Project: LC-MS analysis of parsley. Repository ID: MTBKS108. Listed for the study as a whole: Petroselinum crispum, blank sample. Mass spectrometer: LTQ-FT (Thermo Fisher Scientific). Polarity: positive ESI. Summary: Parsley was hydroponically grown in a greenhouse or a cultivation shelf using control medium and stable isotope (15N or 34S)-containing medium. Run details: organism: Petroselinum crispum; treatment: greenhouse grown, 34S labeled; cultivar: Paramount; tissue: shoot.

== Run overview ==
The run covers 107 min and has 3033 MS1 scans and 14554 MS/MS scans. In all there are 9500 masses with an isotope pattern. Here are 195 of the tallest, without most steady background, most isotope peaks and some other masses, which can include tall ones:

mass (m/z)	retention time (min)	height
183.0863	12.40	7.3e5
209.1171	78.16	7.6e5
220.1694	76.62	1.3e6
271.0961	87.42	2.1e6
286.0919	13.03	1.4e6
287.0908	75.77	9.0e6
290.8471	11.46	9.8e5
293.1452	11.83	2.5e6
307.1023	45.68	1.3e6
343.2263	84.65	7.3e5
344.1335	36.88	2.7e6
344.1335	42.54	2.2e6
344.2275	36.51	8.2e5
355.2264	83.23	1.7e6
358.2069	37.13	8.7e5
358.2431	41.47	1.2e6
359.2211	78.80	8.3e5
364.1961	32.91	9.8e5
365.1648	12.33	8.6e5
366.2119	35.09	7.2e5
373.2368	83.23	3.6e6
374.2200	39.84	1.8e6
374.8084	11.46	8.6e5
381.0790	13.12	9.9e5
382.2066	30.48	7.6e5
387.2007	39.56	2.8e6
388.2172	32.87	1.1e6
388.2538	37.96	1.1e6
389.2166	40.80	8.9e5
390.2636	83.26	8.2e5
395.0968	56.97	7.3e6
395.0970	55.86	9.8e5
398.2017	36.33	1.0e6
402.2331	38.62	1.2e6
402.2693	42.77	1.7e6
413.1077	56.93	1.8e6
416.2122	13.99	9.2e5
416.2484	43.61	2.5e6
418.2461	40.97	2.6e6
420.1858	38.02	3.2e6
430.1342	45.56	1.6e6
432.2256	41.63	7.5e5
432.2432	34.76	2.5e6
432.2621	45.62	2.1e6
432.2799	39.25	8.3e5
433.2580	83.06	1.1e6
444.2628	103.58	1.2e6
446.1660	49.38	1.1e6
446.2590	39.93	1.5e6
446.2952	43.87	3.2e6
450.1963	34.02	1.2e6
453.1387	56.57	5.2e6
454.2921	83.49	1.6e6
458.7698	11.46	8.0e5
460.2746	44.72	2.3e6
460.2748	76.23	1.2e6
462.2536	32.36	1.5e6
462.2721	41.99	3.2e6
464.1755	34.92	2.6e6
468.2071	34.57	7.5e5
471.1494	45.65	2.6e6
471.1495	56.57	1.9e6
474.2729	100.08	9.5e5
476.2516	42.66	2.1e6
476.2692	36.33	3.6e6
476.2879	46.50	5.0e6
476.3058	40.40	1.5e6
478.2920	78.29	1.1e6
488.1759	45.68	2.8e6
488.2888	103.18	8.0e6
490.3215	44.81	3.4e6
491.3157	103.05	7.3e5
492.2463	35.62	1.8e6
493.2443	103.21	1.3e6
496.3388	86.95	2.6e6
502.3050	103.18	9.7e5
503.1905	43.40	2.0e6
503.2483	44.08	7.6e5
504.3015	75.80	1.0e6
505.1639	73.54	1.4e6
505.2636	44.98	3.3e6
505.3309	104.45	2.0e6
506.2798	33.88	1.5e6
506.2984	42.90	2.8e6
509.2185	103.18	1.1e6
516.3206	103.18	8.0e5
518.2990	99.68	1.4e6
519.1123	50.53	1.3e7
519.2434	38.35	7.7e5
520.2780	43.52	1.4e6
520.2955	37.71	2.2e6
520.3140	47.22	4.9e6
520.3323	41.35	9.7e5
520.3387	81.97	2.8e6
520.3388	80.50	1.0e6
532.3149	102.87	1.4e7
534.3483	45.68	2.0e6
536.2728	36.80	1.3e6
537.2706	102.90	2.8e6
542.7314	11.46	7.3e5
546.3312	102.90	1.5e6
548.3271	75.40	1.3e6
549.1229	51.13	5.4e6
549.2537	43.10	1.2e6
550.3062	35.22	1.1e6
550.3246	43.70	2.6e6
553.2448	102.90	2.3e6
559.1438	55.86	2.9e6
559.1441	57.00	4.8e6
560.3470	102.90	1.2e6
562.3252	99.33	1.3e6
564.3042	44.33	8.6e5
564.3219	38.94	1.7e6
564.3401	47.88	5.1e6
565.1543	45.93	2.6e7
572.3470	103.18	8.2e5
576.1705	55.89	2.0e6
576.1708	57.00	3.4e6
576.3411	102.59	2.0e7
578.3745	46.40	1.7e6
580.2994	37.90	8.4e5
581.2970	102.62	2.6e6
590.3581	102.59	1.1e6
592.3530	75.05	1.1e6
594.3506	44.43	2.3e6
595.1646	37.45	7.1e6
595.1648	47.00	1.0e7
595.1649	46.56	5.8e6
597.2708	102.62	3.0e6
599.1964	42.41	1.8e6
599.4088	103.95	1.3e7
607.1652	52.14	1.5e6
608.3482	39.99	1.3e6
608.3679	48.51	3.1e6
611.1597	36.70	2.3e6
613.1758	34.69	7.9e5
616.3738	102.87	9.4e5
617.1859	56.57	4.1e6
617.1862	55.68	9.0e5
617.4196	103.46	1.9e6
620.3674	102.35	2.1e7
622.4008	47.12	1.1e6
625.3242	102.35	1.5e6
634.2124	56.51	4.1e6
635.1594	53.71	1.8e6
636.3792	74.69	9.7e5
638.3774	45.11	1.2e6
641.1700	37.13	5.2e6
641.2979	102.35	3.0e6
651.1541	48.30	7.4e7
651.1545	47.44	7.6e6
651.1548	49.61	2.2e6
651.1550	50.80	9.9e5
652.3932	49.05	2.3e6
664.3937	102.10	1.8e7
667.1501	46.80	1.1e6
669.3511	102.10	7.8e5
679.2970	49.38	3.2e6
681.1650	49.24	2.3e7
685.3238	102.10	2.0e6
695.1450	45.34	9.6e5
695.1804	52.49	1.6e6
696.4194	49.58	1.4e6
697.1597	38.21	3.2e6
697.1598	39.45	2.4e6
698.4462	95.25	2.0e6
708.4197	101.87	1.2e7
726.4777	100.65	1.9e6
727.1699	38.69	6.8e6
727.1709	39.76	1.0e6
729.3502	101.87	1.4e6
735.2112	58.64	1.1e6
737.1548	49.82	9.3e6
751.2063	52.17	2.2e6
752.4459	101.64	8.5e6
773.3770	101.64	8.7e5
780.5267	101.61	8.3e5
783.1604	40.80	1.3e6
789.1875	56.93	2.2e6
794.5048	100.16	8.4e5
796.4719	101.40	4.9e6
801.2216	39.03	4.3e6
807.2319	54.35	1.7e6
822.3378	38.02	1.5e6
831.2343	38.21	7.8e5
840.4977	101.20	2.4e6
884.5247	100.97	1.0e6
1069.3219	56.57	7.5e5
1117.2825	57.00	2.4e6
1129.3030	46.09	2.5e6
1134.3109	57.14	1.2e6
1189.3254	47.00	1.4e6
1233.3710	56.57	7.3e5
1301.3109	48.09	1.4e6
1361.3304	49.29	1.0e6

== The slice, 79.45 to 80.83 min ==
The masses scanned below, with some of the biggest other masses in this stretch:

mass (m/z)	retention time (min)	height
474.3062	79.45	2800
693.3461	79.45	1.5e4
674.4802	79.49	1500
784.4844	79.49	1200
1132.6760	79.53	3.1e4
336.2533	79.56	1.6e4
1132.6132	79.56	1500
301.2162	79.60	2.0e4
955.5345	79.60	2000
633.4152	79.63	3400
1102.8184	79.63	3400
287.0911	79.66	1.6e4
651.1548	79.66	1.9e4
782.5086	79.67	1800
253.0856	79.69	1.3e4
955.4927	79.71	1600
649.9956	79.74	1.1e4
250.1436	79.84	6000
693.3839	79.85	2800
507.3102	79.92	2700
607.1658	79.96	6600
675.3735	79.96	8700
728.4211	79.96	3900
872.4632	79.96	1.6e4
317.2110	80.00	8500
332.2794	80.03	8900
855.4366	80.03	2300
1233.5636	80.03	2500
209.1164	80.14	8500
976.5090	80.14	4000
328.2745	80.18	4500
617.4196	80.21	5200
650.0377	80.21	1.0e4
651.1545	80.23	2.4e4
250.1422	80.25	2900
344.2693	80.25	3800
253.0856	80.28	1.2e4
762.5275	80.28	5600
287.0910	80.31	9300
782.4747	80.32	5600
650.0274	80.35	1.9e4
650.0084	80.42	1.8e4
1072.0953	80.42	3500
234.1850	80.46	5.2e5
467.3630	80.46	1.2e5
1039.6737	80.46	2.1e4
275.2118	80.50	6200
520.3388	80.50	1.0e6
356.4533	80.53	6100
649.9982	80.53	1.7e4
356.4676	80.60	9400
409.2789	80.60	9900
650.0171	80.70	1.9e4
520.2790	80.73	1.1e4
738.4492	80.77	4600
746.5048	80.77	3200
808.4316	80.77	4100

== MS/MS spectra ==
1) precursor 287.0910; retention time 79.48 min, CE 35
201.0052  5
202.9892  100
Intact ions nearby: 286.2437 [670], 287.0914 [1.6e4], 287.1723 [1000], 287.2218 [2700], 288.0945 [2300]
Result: Ion formula C16H15O5+; adduct and structure open. A better scan would help confirm this. Much of the strong signal is not assigned to this ion.

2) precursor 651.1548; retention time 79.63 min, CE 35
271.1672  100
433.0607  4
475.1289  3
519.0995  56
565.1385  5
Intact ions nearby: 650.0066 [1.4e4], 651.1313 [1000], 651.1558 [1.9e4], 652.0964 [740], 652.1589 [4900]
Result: Candidate ion formulas, none certain: C27H32NaO17+, score 0.36.

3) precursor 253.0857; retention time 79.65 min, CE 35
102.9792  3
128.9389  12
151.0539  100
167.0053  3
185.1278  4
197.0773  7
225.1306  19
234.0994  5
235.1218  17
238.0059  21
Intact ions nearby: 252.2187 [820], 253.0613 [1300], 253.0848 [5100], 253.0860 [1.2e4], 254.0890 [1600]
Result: Candidate ion formulas, none certain: C16H13O3+, score 0.16.

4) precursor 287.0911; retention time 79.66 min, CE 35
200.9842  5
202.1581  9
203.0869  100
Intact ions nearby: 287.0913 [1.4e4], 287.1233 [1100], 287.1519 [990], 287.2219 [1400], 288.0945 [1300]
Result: Ion formula C16H15O5+; adduct and structure open. A better scan would help confirm this.

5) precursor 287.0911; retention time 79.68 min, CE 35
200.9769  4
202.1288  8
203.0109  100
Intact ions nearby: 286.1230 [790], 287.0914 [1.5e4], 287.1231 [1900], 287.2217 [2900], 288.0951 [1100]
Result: Ion formula C16H15O5+; adduct and structure open. A better scan would help confirm this.

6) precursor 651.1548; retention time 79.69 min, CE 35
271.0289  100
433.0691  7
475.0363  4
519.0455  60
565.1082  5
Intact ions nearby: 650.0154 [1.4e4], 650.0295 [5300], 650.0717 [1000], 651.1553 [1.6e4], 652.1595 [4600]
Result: Candidate ion formulas, none certain: C21H37N2O17P2+, score 0.11.

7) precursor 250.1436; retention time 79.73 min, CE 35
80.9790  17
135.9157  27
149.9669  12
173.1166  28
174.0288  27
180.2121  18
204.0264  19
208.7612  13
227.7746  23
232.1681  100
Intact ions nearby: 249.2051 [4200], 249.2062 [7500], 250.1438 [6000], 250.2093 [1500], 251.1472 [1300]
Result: Best ion formula, uncertain: C14H20NO3+. A better scan would help confirm this. Much of the strong signal is not assigned to this ion.

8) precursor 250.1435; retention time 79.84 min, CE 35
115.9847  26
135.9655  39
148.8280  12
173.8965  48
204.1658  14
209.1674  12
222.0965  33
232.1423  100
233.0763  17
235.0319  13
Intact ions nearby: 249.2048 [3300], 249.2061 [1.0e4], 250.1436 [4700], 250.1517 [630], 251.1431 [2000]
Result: Best ion formula, uncertain: C14H20NO3+. Much of the strong signal is not assigned to this ion.

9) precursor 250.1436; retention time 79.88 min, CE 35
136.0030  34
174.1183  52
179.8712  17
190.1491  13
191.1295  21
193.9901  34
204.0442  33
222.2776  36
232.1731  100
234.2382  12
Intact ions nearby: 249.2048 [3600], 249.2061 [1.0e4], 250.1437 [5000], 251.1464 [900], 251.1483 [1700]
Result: Best ion formula, uncertain: C14H20NO3+. Much of the strong signal is not assigned to this ion.

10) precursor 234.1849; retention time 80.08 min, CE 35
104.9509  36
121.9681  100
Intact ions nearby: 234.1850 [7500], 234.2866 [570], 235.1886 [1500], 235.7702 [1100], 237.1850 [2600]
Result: Ion formula C15H24NO+; adduct and structure open. A better scan would help confirm this. Much of the strong signal is not assigned to this ion.

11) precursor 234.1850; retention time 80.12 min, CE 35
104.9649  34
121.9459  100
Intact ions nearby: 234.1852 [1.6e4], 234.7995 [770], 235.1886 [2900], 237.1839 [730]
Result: Ion formula C15H24NO+; adduct and structure open. A better scan would help confirm this. Much of the strong signal is not assigned to this ion.

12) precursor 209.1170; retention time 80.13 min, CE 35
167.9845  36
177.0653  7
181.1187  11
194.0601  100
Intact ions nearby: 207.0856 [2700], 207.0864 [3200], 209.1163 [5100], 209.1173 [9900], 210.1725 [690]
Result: Ion formula C12H17O3+; adduct and structure open. A better scan would help confirm this. Much of the strong signal is not assigned to this ion.

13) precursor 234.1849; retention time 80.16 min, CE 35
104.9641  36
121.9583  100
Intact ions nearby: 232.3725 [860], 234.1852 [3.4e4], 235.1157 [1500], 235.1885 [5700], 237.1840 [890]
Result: Ion formula C15H24NO+; adduct and structure open. A better scan would help confirm this. Much of the strong signal is not assigned to this ion.

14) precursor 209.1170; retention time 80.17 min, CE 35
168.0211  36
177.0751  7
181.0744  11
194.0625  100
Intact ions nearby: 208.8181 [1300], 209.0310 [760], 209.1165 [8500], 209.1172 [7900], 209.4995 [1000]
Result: Best ion formula, uncertain: C12H17O3+. Much of the strong signal is not assigned to this ion. The spectrum may be mixed.

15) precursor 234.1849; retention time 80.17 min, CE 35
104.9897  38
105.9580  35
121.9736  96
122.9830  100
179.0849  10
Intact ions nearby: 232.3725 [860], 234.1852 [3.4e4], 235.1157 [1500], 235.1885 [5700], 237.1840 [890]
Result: Best ion formula, uncertain: C15H24NO+. Much of the strong signal is not assigned to this ion.

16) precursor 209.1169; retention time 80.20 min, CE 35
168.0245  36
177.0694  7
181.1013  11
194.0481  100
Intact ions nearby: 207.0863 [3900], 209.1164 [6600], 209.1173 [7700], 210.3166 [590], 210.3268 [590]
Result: Ion formula C12H17O3+; adduct and structure open. A better scan would help confirm this. Much of the strong signal is not assigned to this ion.

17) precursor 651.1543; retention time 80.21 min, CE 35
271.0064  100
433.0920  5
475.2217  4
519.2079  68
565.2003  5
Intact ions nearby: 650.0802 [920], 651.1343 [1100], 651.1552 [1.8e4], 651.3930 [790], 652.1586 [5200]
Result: Ion formula C29H31O17+; adduct and structure open. A better scan would help confirm this.

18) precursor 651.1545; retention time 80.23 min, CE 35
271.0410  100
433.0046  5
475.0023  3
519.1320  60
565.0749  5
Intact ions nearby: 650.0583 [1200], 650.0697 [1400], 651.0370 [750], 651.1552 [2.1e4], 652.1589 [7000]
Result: Ion formula C29H31O17+; adduct and structure open. A better scan would help confirm this.

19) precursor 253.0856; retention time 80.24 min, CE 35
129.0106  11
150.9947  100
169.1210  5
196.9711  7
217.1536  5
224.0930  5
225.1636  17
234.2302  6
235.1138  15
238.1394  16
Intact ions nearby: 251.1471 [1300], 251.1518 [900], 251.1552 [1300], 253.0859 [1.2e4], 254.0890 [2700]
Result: Best ion formula, uncertain: C16H13O3+. A better scan would help confirm this. Much of the strong signal is not assigned to this ion.

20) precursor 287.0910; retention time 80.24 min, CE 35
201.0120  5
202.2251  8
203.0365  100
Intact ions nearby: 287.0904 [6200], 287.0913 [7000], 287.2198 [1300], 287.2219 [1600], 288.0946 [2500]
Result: Best ion formula, uncertain: C16H15O5+. Much of the strong signal is not assigned to this ion. The spectrum may be mixed.

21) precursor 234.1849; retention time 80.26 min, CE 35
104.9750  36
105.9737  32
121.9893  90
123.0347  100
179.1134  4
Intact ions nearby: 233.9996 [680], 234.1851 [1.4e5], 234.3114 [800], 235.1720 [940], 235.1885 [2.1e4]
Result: Best ion formula, uncertain: C15H24NO+. Much of the strong signal is not assigned to this ion.

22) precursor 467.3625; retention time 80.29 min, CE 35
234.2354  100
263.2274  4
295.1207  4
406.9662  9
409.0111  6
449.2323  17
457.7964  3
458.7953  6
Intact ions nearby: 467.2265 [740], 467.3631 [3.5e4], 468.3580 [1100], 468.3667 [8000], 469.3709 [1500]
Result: Best ion formula, uncertain: C30H47N2O2+. A better scan would help confirm this.

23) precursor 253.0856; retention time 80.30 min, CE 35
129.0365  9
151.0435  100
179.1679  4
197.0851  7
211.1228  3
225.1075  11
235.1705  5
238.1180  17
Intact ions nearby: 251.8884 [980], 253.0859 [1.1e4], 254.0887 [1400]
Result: Best ion formula, uncertain: C16H13O3+. A better scan would help confirm this. Much of the strong signal is not assigned to this ion.

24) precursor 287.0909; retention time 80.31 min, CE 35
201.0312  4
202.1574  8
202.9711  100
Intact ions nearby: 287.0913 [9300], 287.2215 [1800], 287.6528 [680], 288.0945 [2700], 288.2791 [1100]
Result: Ion formula C16H15O5+; adduct and structure open. A better scan would help confirm this. Much of the strong signal is not assigned to this ion.

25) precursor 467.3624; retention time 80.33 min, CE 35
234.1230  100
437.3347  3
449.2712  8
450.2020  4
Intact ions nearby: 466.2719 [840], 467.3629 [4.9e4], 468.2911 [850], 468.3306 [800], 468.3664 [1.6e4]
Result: Best ion formula, uncertain: C30H47N2O2+. A better scan would help confirm this. Much of the strong signal is not assigned to this ion.

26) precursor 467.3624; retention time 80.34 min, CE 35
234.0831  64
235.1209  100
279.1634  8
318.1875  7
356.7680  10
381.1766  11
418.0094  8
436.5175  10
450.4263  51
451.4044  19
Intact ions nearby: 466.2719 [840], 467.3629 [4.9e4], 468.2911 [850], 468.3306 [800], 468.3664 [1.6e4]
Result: Best ion formula, uncertain: C30H47N2O2+. A better scan would help confirm this. Much of the strong signal is not assigned to this ion.

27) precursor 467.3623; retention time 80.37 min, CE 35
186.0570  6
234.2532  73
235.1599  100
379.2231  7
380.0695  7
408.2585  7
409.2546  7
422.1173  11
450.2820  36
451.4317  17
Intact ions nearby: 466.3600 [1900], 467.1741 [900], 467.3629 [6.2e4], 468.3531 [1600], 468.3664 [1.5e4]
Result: Best ion formula, uncertain: C30H47N2O2+. A better scan would help confirm this. Much of the strong signal is not assigned to this ion.

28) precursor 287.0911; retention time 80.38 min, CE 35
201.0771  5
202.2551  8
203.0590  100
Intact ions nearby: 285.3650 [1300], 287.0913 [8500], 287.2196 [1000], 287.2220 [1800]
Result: Ion formula C16H15O5+; adduct and structure open. A better scan would help confirm this. Much of the strong signal is not assigned to this ion.

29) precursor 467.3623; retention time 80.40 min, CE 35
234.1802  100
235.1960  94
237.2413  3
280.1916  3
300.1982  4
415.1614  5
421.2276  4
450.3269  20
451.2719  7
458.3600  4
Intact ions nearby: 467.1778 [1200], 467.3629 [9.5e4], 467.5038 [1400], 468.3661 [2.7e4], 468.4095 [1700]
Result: Best ion formula, uncertain: C30H47N2O2+. A better scan would help confirm this. Much of the strong signal is not assigned to this ion.

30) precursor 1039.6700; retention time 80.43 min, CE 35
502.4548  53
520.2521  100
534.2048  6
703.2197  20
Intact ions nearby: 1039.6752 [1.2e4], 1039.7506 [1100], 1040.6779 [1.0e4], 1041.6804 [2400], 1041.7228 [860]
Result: Best ion formula, uncertain: C52H101N2O14P2+. Another ion of the same compound would help confirm this. Much of the strong signal is not assigned to this ion.

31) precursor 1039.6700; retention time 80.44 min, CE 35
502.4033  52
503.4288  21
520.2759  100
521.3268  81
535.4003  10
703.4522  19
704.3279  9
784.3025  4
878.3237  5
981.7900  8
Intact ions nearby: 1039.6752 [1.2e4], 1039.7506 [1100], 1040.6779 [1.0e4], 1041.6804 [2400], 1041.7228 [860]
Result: Best ion formula, uncertain: C52H101N2O14P2+. Another ion of the same compound would help confirm this. Much of the strong signal is not assigned to this ion.

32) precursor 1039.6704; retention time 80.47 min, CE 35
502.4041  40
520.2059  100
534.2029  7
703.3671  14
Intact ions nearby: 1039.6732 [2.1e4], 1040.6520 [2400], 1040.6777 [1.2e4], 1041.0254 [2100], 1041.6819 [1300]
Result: Best ion formula, uncertain: C52H101N2O14P2+. Another ion of the same compound would help confirm this. Much of the strong signal is not assigned to this ion.

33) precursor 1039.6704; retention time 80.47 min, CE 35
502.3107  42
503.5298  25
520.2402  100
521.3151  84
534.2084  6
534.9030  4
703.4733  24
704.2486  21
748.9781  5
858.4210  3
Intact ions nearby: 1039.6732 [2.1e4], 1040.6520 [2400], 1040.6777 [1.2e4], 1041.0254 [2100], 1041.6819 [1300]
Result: Best ion formula, uncertain: C52H101N2O14P2+. Another ion of the same compound would help confirm this. Much of the strong signal is not assigned to this ion.

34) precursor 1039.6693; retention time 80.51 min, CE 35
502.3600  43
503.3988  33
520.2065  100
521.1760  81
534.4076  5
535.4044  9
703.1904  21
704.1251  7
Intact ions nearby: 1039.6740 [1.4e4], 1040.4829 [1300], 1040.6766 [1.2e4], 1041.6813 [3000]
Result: Best ion formula, uncertain: C52H101N2O14P2+. Another ion of the same compound would help confirm this. Much of the strong signal is not assigned to this ion.

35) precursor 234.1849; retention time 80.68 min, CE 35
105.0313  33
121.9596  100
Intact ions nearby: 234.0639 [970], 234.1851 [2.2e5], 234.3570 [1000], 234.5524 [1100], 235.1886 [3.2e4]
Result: Best ion formula, uncertain: C15H24NO+. Much of the strong signal is not assigned to this ion.

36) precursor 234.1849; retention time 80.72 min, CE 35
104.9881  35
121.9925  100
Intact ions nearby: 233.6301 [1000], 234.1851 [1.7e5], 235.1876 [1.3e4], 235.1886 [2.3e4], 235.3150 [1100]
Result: Ion formula C15H24NO+; adduct and structure open. A better scan would help confirm this. Much of the strong signal is not assigned to this ion.

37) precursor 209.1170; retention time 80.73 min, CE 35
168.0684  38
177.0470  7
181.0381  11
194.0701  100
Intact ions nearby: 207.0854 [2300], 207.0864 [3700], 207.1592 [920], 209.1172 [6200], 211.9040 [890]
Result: Best ion formula, uncertain: C12H17O3+. Much of the strong signal is not assigned to this ion.

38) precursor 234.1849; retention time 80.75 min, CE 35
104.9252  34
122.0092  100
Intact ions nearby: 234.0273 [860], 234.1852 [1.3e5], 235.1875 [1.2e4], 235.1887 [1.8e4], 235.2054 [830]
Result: Ion formula C15H24NO+; adduct and structure open. A better scan would help confirm this. Much of the strong signal is not assigned to this ion.

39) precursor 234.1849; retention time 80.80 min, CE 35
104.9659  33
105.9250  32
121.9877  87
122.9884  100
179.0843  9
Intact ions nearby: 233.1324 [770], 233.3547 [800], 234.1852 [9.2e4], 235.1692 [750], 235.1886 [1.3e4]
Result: Best ion formula, uncertain: C15H24NO+. Much of the strong signal is not assigned to this ion.

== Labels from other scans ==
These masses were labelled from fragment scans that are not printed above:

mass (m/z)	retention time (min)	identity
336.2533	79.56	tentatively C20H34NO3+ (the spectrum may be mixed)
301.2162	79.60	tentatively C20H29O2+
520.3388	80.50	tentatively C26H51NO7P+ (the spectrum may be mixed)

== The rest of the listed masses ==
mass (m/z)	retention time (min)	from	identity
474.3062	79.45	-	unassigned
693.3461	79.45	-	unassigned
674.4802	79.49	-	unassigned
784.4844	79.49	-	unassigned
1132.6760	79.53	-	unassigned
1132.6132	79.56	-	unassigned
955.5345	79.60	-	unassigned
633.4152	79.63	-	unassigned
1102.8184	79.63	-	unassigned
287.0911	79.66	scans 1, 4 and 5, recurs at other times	probably C16H15O5+ (the spectrum may be mixed) (perhaps background, or a peak's tail)
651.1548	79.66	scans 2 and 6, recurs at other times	unassigned (perhaps background, or a peak's tail)
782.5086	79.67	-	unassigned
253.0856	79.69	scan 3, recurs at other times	unassigned (perhaps background, or a peak's tail)
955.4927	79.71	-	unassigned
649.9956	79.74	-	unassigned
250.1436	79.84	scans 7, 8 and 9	tentatively C14H20NO3+ (the spectrum may be mixed)
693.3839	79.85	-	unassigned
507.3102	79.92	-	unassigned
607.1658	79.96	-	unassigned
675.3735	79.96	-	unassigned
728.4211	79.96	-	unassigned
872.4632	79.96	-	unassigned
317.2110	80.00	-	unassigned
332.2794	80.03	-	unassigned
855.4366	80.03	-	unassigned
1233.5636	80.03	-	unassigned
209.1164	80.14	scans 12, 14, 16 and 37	probably C12H17O3+ (the spectrum may be mixed)
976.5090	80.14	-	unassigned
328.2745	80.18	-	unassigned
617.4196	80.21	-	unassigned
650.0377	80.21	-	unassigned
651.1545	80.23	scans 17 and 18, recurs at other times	probably C29H31O17+ (perhaps background, or a peak's tail)
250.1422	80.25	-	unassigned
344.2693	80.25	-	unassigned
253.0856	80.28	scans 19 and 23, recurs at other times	tentatively C16H13O3+ (the spectrum may be mixed) (perhaps background, or a peak's tail)
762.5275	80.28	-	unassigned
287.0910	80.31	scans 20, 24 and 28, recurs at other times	tentatively C16H15O5+ (the spectrum may be mixed) (perhaps background, or a peak's tail)
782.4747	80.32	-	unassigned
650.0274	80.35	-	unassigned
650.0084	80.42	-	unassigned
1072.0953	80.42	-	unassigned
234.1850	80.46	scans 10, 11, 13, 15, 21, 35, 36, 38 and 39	probably C15H24NO+ (the spectrum may be mixed)
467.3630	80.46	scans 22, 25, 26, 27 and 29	tentatively C30H47N2O2+
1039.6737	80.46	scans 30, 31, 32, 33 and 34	tentatively C52H101N2O14P2+ (the spectrum may be mixed)
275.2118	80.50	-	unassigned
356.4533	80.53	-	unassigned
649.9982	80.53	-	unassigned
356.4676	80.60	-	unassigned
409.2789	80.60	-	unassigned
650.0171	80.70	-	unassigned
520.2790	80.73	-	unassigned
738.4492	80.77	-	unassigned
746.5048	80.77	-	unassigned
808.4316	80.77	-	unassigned